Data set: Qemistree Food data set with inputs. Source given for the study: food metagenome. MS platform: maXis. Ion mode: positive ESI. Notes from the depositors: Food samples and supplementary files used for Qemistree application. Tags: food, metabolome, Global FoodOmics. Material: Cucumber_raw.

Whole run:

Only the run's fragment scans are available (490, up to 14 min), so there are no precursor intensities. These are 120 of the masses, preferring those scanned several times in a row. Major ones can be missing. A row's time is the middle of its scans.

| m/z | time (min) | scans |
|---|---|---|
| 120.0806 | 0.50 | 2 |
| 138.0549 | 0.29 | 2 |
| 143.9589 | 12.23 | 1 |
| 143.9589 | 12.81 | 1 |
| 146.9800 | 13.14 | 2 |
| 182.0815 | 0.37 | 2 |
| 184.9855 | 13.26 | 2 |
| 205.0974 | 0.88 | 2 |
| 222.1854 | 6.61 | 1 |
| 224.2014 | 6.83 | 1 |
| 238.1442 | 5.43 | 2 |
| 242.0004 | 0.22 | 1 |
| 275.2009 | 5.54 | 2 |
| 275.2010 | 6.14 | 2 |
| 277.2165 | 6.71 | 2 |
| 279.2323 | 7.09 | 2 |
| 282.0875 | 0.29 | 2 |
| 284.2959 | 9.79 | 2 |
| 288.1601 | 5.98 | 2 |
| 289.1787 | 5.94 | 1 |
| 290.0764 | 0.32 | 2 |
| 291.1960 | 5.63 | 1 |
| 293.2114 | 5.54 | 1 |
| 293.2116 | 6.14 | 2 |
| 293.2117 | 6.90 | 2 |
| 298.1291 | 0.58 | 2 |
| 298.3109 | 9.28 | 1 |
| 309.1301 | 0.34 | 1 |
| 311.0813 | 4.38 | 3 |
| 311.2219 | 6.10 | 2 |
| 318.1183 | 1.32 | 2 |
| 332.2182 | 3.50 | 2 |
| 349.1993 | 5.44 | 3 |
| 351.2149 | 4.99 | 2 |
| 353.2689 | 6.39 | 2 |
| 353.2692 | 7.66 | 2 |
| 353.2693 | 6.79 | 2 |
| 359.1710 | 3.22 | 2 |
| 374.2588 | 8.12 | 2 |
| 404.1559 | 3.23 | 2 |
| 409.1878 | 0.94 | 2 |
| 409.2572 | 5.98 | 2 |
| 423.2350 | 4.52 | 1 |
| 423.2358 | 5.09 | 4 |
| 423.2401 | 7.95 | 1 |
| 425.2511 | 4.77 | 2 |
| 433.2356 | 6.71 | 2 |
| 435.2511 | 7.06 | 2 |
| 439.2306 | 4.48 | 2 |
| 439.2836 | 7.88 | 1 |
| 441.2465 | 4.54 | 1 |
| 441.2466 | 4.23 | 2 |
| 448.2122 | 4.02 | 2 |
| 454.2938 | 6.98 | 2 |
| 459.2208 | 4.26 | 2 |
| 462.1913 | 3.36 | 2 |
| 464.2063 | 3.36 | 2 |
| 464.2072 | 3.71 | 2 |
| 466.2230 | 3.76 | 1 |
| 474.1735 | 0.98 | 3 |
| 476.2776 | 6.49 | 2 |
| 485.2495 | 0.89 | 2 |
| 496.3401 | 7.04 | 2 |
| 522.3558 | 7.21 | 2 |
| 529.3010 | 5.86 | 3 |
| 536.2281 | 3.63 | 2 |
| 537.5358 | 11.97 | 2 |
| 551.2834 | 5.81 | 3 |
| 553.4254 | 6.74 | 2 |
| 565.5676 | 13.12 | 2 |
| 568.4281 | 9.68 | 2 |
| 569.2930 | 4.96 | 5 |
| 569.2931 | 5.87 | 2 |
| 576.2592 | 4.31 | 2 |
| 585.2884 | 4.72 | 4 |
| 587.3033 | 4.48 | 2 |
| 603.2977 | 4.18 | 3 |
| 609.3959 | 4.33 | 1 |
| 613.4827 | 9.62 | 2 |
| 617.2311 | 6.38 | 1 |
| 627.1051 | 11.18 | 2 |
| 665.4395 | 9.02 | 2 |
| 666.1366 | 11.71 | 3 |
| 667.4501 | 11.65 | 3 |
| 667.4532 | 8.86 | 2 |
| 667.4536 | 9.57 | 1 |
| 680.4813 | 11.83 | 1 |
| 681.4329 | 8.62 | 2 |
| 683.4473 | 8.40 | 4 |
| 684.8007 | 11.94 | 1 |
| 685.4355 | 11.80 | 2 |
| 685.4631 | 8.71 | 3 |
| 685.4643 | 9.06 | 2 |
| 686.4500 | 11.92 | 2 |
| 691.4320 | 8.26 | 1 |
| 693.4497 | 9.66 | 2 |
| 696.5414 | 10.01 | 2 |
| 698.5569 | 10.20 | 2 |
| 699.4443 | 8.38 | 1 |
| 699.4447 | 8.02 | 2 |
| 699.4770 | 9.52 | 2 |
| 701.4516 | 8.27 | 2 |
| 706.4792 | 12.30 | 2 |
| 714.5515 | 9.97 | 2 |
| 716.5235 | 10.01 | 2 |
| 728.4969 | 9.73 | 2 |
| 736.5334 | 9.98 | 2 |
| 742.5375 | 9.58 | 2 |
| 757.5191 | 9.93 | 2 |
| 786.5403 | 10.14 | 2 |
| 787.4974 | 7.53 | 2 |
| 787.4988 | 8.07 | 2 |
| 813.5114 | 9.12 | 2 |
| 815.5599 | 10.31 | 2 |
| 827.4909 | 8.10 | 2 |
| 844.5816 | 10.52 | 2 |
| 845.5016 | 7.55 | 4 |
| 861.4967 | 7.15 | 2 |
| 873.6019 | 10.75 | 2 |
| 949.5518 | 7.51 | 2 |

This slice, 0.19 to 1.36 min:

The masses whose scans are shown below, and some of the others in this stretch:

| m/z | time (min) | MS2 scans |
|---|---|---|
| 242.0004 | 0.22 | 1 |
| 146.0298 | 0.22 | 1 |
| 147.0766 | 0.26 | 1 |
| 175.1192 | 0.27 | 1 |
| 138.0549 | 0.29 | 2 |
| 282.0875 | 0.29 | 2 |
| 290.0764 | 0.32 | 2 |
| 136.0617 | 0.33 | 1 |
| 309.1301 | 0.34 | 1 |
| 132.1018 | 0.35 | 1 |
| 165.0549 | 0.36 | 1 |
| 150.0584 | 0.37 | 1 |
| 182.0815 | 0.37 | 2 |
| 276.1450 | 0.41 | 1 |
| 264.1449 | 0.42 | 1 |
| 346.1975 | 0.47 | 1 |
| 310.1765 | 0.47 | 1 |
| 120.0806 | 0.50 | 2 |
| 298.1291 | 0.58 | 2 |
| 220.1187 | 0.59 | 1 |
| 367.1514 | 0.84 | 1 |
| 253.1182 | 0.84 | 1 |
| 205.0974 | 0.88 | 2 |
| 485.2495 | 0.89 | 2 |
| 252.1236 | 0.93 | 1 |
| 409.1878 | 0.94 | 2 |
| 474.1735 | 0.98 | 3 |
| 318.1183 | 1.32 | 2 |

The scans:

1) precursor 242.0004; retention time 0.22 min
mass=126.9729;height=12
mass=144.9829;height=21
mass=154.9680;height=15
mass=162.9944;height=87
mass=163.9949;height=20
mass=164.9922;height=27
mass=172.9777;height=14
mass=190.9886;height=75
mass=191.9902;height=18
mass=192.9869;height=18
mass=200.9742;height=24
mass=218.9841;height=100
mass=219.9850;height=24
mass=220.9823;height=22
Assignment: Reads as inorganic or metal-containing ion.

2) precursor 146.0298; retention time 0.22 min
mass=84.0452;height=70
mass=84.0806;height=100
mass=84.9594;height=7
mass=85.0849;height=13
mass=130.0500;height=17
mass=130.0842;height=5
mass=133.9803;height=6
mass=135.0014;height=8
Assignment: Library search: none. Formula: undetermined. Small ions: 84.0452 C4H6NO+. Often a marker: 84.0452 (glutamate or glutamine fragment); isomers are possible.

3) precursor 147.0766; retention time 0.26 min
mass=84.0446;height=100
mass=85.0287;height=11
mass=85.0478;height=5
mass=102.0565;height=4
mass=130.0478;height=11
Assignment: [M+H]+ of C5H10N2O3, probably Glutamine, NC(=O)CCC(N)C(=O)O. Likely class: Carboxylic acids and derivatives.
Annotated peaks:
  m/z 84.0446 C4H6NO+ (CH5NO2 lost)
  m/z 85.0287 C4H5O2+ (CH6N2O lost)
Candidates for C5H10N2O3 [M+H]+, with the chance of each:
  90% Glutamine, NC(=O)CCC(N)C(=O)O
  10% something else

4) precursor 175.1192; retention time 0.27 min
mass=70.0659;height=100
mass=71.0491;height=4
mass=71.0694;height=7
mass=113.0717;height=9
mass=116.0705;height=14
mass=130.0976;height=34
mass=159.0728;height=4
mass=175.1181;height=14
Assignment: [M+H]+ of C6H14N4O2, probably Arginine, NC(N)=NCCCC(N)C(=O)O. Likely class: Carboxylic acids and derivatives.
Annotated peaks:
  m/z 70.0659 C4H8N+
  m/z 71.0491 C4H7O+
  m/z 113.0717 C5H9N2O+ (CH6N2O lost)
  m/z 116.0705 C5H10NO2+ (CH5N3 lost)
  m/z 130.0976 C5H12N3O+ (CH3NO lost)
  m/z 175.1181 precursor
Candidates for C6H14N4O2 [M+H]+, with the chance of each:
  84% Arginine, NC(N)=NCCCC(N)C(=O)O
  16% something else

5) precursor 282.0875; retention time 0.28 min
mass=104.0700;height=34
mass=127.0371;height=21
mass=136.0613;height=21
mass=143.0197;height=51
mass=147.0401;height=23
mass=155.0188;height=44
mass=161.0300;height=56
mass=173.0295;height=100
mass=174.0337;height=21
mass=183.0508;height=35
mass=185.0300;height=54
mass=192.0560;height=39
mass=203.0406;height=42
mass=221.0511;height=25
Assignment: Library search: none. Formula: undetermined. Small ions: 104.0700 C4H10NO2+.

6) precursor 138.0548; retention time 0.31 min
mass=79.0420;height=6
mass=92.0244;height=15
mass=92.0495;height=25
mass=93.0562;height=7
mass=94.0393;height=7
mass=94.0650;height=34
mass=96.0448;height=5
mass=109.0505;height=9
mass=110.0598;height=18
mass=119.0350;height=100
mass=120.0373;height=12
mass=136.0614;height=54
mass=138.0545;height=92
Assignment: The ion is C7H8NO2+.

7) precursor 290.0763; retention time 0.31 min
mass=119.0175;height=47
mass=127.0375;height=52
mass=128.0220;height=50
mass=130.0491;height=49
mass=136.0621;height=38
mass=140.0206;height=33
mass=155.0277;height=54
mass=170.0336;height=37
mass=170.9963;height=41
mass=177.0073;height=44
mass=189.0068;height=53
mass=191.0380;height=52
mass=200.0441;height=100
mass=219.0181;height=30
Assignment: Likely calcium adduct ion: CaC6H20NO9+.

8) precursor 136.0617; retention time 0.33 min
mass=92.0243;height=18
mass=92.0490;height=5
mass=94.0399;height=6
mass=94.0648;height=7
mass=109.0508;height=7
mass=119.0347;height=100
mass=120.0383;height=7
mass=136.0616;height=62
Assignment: Putatively Adenine (C5H5N5, [M+H]+): Nc1ncnc2[nH]cnc12.
Annotated peaks:
  m/z 92.0243 C4H2N3+ (CH4N2 lost)
  m/z 94.0399 C4H4N3+ (CH2N2 lost)
  m/z 109.0508 C4H5N4+ (HCN lost)
  m/z 119.0347 C5H3N4+ (NH3 lost)
  m/z 136.0616 precursor

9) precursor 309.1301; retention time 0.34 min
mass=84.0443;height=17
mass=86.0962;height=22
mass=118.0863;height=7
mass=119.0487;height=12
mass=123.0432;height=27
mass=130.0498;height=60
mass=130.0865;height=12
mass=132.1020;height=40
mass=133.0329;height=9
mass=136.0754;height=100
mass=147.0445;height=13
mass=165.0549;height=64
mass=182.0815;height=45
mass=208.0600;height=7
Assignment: Ion C11H21N2O8+, likely [M+H]+ of C11H20N2O8; structure open. This scan alone may not settle the call.
Annotated peaks:
  m/z 84.0443 C4H6NO+
  m/z 86.0962 C5H12N+
  m/z 118.0863 C5H12NO2+
  m/z 119.0487 C8H7O+
  m/z 123.0432 C7H7O2+
  m/z 130.0498 C5H8NO3+
  m/z 130.0865 C6H12NO2+
  m/z 132.1020 C6H14NO2+
  m/z 136.0754 C8H10NO+
  m/z 147.0445 C9H7O2+
  m/z 165.0549 C9H9O3+
  m/z 182.0815 C9H12NO3+
  m/z 208.0600 C10H10NO4+
Candidates for C11H20N2O8 [M+H]+, with the chance of each:
  37% NC(=O)CCC(NCC(=O)C(O)C(O)C(O)CO)C(=O)O
  3% NC(=O)CCC(NC(C=O)C(O)C(O)C(O)CO)C(=O)O (in silico)
  60% something else

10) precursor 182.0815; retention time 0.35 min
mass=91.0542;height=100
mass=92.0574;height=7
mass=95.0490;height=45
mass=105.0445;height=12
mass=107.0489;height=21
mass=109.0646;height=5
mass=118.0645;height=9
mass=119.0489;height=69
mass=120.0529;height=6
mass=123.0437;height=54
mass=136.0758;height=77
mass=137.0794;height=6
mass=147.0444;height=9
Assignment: Tyrosine, C9H11NO3, [M+H]+, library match (level 2). SMILES NC(Cc1ccc(O)cc1)C(=O)O. Compound class: Carboxylic acids and derivatives.
Annotated peaks:
  m/z 91.0542 C7H7+ benzyl/tropylium
  m/z 95.0490 C6H7O+ (C3H5NO2 lost)
  m/z 107.0489 C7H7O+ hydroxybenzyl
  m/z 109.0646 C7H9O+ (C2H3NO2 lost)
  m/z 118.0645 C8H8N+ (CH2O2 + H2O lost)
  m/z 119.0489 C8H7O+ (CH5NO2 lost)
  m/z 123.0437 C7H7O2+ (C2H5NO lost)
  m/z 136.0758 C8H10NO+ tyrosine immonium
  m/z 147.0444 C9H7O2+ (H2O + NH3 lost)

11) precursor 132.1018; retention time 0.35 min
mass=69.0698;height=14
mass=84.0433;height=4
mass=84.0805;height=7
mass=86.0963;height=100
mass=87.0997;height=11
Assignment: [M+H]+ of C6H13NO2; a weak lead is Leucine, CC(C)CC(N)C(=O)O or something close to it.
Annotated peaks:
  m/z 69.0698 C5H9+ (CH5NO2 lost)
  m/z 84.0805 C5H10N+ (CH4O2 lost)
  m/z 86.0963 C5H12N+ (CH2O2 lost)

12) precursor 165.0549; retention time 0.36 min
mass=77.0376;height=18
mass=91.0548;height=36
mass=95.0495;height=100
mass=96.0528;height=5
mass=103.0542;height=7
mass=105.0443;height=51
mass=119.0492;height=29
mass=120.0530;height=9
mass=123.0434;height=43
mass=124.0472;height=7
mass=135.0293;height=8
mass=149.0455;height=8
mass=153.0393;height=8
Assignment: Comes out with scan 10, and the two masses fit one molecule, C9H11NO3, as [M+H]+ there and [M+H-NH3]+ here. So this ion is probably C9H9O3+.
Annotated peaks:
  m/z 77.0376 C6H5+ (C3H4O3 lost)
  m/z 91.0548 C7H7+ (C2H2O3 lost)
  m/z 95.0495 C6H7O+ (C3H2O2 lost)
  m/z 103.0542 C8H7+ (CH2O3 lost)
  m/z 119.0492 C8H7O+ (CH2O2 lost)
  m/z 123.0434 C7H7O2+ (C2H2O lost)

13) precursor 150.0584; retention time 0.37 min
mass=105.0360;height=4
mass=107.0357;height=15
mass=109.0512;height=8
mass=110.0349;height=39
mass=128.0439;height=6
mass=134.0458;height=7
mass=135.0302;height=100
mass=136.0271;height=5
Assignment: Ion formula probably C5H12NO2S+. The call may need more than this one scan. Some main peaks are unassigned, so the spectrum may be mixed.

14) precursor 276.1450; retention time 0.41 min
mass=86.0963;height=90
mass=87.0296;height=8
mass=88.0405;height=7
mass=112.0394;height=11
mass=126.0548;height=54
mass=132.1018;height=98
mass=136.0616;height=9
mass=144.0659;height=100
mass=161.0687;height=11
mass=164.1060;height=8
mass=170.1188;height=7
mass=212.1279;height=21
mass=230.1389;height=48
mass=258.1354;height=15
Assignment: The ion is C12H22NO6+. Likely class: Carboxylic acids and derivatives.
Annotated peaks:
  m/z 86.0963 C5H12N+
  m/z 112.0394 C5H6NO2+
  m/z 126.0548 C6H8NO2+
  m/z 132.1018 C6H14NO2+
  m/z 144.0659 C6H10NO3+
  m/z 164.1060 C10H14NO+
  m/z 212.1279 C11H18NO3+ (CH2O2 + H2O lost)
  m/z 230.1389 C11H20NO4+ (CH2O2 lost)

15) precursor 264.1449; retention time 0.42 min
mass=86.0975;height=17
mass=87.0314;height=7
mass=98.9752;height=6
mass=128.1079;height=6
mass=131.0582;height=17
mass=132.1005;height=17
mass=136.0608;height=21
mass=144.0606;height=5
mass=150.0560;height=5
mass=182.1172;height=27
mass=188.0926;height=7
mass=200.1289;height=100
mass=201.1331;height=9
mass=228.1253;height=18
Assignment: The ion is C11H22NO6+. Likely class: Carboxylic acids and derivatives.
Annotated peaks:
  m/z 128.1079 C7H14NO+
  m/z 136.0608 C4H10NO4+
  m/z 182.1172 C10H16NO2+
  m/z 188.0926 C8H14NO4+ (C3H8O2 lost)
  m/z 200.1289 C10H18NO3+ (CH2O2 + H2O lost)
Candidates for C11H21NO6 [M+H]+, with the chance of each:
  28% CC(C)CC(NCC(=O)C(O)C(O)CO)C(=O)O
  13% CC(C)CC(NCC1(O)OCC(O)C1O)C(=O)O (in silico)
  59% something else

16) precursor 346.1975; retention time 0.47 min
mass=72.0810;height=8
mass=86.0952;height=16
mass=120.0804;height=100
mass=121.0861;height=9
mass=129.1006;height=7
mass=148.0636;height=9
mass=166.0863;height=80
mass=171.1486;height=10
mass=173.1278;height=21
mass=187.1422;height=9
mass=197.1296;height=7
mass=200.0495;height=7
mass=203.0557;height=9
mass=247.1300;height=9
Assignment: Ion C15H28N3O6+, likely [M+H]+ of C15H27N3O6; structure open.
Annotated peaks:
  m/z 72.0810 C4H10N+
  m/z 120.0804 C8H10N+
  m/z 166.0863 C9H12NO2+
  m/z 171.1486 C9H19N2O+
  m/z 173.1278 C8H17N2O2+
  m/z 203.0557 C8H11O6+
  m/z 247.1300 C10H19N2O5+ (C5H9NO lost)
Candidates for C15H27N3O6 [M+H]+, with the chance of each:
  4% Val-Leu-Asp, CC(C)CC(NC(=O)C(N)C(C)C)C(=O)NC(CC(=O)O)C(=O)O
  3% Leu-Val-Asp, CC(C)CC(N)C(=O)NC(C(=O)NC(CC(=O)O)C(=O)O)C(C)C
  3% Leu-Asp-Val, CC(C)CC(N)C(=O)NC(CC(=O)O)C(=O)NC(C(=O)O)C(C)C
  90% something else

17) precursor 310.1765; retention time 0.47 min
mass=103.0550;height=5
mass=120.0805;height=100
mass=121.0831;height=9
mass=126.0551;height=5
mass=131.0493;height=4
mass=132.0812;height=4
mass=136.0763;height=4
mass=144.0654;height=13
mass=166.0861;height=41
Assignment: Ion C15H24N3O4+, likely [M+H]+ of C15H23N3O4; structure open. Likely class: Carboxylic acids and derivatives.
Annotated peaks:
  m/z 103.0550 C8H7+
  m/z 120.0805 C8H10N+
  m/z 126.0551 C6H8NO2+
  m/z 131.0493 C9H7O+
  m/z 132.0812 C9H10N+
  m/z 136.0763 C8H10NO+
  m/z 144.0654 C6H10NO3+
  m/z 166.0861 C9H12NO2+

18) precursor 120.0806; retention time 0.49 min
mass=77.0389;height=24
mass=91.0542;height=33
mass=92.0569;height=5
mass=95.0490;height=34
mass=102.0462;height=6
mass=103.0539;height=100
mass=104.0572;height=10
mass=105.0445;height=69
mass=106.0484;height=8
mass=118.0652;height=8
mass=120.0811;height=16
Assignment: The ion is C8H10N+.
Annotated peaks:
  m/z 77.0389 C6H5+ (C2H5N lost)
  m/z 91.0542 C7H7+ (CH3N lost)
  m/z 103.0539 C8H7+ (NH3 lost)
  m/z 120.0811 precursor

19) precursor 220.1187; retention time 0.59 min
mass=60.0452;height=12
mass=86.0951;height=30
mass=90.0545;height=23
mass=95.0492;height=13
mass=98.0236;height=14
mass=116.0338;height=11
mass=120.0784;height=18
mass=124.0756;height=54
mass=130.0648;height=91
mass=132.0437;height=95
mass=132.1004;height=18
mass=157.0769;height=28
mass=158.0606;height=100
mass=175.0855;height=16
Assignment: The ion is C9H18NO5+.
Annotated peaks:
  m/z 60.0452 C2H6NO+
  m/z 90.0545 C3H8NO2+
  m/z 95.0492 C6H7O+
  m/z 98.0236 C4H4NO2+
  m/z 116.0338 C4H6NO3+
  m/z 124.0756 C7H10NO+
  m/z 130.0648 C9H8N+
  m/z 132.0437 C8H6NO+

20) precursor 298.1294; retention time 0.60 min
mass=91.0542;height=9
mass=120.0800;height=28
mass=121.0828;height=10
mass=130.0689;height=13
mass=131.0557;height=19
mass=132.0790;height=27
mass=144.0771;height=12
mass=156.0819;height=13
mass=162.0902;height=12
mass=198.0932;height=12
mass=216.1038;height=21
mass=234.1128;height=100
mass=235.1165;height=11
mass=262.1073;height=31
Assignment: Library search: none. Ranked ion formulas (unconfirmed): C14H20NO6+ 0.89. The first would be C14H19NO6 as [M+H]+. If C14H20NO6+: assigned product ions: 262.1073 C14H16NO4+, 234.1128 C13H16NO3+, 120.0800 C8H10N+, 91.0542 C7H7+. Mass differences fit 2 H2O to 262.1073, CH2O2 + H2O to 234.1128.

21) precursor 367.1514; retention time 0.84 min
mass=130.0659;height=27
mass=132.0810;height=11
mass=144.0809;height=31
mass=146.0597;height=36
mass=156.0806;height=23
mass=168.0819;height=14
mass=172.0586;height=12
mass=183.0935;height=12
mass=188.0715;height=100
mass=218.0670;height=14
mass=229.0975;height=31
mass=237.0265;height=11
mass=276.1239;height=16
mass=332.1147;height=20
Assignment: [M+H]+ of C17H22N2O7; best candidate, uncertain: 1-beta-D-Glucopyranosyl-L-tryptophan, NC(Cc1cn(C2OC(CO)C(O)C(O)C2O)c2ccccc12)C(=O)O. Likely class: Nucleoside and nucleotide analogues.
Annotated peaks:
  m/z 130.0659 C9H8N+
  m/z 132.0810 C9H10N+
  m/z 144.0809 C10H10N+
  m/z 146.0597 C9H8NO+
  m/z 156.0806 C11H10N+
  m/z 218.0670 C8H12NO6+
  m/z 229.0975 C13H13N2O2+
  m/z 237.0265 C10H7NO6+•
  m/z 276.1239 C15H18NO4+ (C2H5NO3 lost)
Candidates for C17H22N2O7 [M+H]+, with the chance of each:
  70% 1-beta-D-Glucopyranosyl-L-tryptophan, NC(Cc1cn(C2OC(CO)C(O)C(O)C2O)c2ccccc12)C(=O)O
  9% Tryptophan 2-C-mannoside, NC(Cc1c(C2OC(CO)C(O)C(O)C2O)[nH]c2ccccc12)C(=O)O
  21% something else

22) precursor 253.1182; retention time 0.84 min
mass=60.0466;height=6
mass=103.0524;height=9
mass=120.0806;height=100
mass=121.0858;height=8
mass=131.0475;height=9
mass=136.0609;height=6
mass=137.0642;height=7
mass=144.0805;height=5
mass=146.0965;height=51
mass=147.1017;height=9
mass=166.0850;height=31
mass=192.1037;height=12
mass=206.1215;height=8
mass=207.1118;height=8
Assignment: [M+H]+ of C12H16N2O4; a weak lead is Ser-phe, NC(CO)C(=O)NC(Cc1ccccc1)C(=O)O or something close to it. Likely class: Carboxylic acids and derivatives.
Annotated peaks:
  m/z 120.0806 C8H10N+
  m/z 136.0609 C4H10NO4+
  m/z 144.0805 C10H10N+
  m/z 146.0965 C10H12N+
  m/z 207.1118 C11H15N2O2+ (CH2O2 lost)

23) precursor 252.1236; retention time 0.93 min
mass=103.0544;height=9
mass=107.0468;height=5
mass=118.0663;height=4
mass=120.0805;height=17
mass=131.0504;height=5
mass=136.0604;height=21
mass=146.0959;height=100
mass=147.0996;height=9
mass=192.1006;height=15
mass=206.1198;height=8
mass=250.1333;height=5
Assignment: Ion C13H18NO4+, likely [M+H]+ of C13H17NO4; structure open. Likely class: Carboxylic acids and derivatives.
Annotated peaks:
  m/z 103.0544 C8H7+
  m/z 120.0805 C8H10N+
  m/z 136.0604 C4H10NO4+
  m/z 146.0959 C10H12N+
Candidates for C13H17NO4 [M+H]+, with the chance of each:
  24% 1-methyl hydrogen 3-phenyl-2(s),2'(s)-iminodipropionate, COC(=O)C(Cc1ccccc1)NC(C)C(=O)O
  76% something else

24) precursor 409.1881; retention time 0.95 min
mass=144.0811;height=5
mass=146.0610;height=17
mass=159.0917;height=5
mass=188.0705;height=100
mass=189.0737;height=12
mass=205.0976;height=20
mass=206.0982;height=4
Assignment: The ion is C22H25N4O4+. Likely class: Indoles and derivatives.
Annotated peaks:
  m/z 144.0811 C10H10N+
  m/z 146.0610 C9H8NO+
  m/z 159.0917 C10H11N2+
  m/z 188.0705 C11H10NO2+
  m/z 205.0976 C11H13N2O2+

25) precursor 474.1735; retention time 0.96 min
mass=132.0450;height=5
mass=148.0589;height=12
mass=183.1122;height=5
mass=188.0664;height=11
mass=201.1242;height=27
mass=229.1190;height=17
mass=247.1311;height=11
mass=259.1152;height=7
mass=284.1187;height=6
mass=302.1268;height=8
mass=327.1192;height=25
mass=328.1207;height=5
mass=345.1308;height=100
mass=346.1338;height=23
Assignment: Ion formula probably C20H24N7O7+. Likely class: Carboxylic acids and derivatives.
Annotated peaks:
  m/z 132.0450 C8H6NO+
  m/z 183.1122 C9H15N2O2+
  m/z 188.0664 C6H10N3O4+
  m/z 201.1242 C9H17N2O3+
  m/z 259.1152 C8H15N6O4+
  m/z 345.1308 C15H17N6O4+

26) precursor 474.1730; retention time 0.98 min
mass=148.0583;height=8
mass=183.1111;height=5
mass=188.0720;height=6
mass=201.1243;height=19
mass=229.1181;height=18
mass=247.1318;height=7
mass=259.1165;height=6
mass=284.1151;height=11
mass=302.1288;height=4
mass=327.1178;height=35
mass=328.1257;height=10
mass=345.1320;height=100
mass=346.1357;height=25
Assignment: Ion formula probably C20H24N7O7+. Likely class: Carboxylic acids and derivatives.
Annotated peaks:
  m/z 201.1243 C9H17N2O3+
  m/z 229.1181 C10H17N2O4+
  m/z 247.1318 C15H19O3+
  m/z 259.1165 C12H19O6+
  m/z 284.1151 C14H14N5O2+
  m/z 327.1178 C14H19N2O7+
  m/z 328.1257 C12H18N5O6+

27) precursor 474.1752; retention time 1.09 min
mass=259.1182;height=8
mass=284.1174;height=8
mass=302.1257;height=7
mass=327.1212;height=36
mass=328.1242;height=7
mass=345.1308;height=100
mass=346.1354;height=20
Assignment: [M+H]+ of C20H23N7O7, probably Folinic acid, Nc1nc(=O)c2c([nH]1)NCC(CNc1ccc(C(=O)NC(CCC(=O)O)C(=O)O)cc1)N2C=O. Likely class: Carboxylic acids and derivatives.
Annotated peaks:
  m/z 302.1257 C14H16N5O3+
  m/z 345.1308 C15H17N6O4+
Candidates for C20H23N7O7 [M+H]+, with the chance of each:
  74% Folinic acid, Nc1nc(=O)c2c([nH]1)NCC(CNc1ccc(C(=O)NC(CCC(=O)O)C(=O)O)cc1)N2C=O
  5% CN1C(=O)c2nc(N)nc(=O)n2CC1CNc1ccc(C(=O)NC(CCC(=O)O)C(=O)O)cc1
  3% 10-Formyltetrahydrofolate, Nc1nc2c(c(=O)[nH]1)NC(CN(C=O)c1ccc(C(=O)NC(CCC(=O)O)C(=O)O)cc1)CN2
  18% something else

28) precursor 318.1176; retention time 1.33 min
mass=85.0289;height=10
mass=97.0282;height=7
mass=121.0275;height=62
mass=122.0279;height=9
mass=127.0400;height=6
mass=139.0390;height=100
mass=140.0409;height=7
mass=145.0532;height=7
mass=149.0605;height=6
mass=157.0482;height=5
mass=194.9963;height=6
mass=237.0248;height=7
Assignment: [M+NH4]+ of C13H16O8; a weak lead is Benzoic acid + 1O, O-Hex, O=C(O)c1ccc(OC2OC(CO)C(O)C(O)C2O)cc1 or something close to it.
Annotated peaks:
  m/z 85.0289 C4H5O2+
  m/z 97.0282 C5H5O2+
  m/z 121.0275 C7H5O2+
  m/z 139.0390 C7H7O3+
  m/z 149.0605 C9H9O2+
Candidates for C13H16O8 [M+NH4]+, with the chance of each:
  14% Benzoic acid + 1O, O-Hex, O=C(O)c1ccc(OC2OC(CO)C(O)C(O)C2O)cc1
  4% glucosyl salicylate, O=C(OC1OC(CO)C(O)C(O)C1O)c1ccccc1O
  4% 1-(4-Hydroxybenzoyl)glucose, O=C(OC1OC(CO)C(O)C(O)C1O)c1ccc(O)cc1
  78% something else

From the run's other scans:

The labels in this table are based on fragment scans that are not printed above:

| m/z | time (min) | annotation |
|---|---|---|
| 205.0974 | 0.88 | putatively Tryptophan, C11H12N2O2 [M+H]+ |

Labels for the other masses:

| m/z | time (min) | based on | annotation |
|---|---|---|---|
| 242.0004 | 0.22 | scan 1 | probably an inorganic or metal-containing ion |
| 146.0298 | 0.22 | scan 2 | no label |
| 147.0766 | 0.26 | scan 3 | likely Glutamine, C5H10N2O3 [M+H]+ |
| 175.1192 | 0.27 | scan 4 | likely Arginine, C6H14N4O2 [M+H]+ |
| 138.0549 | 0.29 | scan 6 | probably C7H8NO2+ |
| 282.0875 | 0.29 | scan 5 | no label |
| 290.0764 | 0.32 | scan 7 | probably a calcium adduct ion |
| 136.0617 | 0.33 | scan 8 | putatively Adenine, C5H5N5 [M+H]+ |
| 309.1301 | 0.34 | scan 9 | probably C11H20N2O8 [M+H]+ |
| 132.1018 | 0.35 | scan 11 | tentatively Leucine or an isomer, C6H13NO2 [M+H]+ |
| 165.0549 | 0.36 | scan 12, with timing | probably [M+H-NH3]+ of the molecule that gives 182.0815 (putatively Tyrosine) |
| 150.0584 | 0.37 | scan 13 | tentatively C5H12NO2S+ (the spectrum may be mixed) |
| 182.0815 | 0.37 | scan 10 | putatively Tyrosine, C9H11NO3 [M+H]+ |
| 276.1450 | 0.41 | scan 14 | C12H22NO6+ |
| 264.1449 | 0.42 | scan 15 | C11H22NO6+ |
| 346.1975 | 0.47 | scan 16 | probably C15H27N3O6 [M+H]+ |
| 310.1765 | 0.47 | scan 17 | probably C15H23N3O4 [M+H]+ |
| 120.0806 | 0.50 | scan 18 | C8H10N+ |
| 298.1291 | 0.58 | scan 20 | no label |
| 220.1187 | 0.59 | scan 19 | C9H18NO5+ |
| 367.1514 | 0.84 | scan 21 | tentatively 1-beta-D-Glucopyranosyl-L-tryptophan, C17H22N2O7 [M+H]+ |
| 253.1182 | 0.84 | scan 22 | tentatively Ser-phe or an isomer, C12H16N2O4 [M+H]+ |
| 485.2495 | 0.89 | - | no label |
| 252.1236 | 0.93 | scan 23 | probably C13H17NO4 [M+H]+ |
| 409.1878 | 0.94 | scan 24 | C22H25N4O4+ |
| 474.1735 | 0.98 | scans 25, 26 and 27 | likely Folinic acid, C20H23N7O7 [M+H]+ |
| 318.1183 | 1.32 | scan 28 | tentatively Benzoic acid + 1O, O-Hex or an isomer, C13H16O8 [M+NH4]+ |

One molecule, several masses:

- At 0.37 min, 2 masses probably come from one molecule, putatively Tyrosine (C9H11NO3): 182.0815 [M+H]+ and 165.0549 [M+H-NH3]+.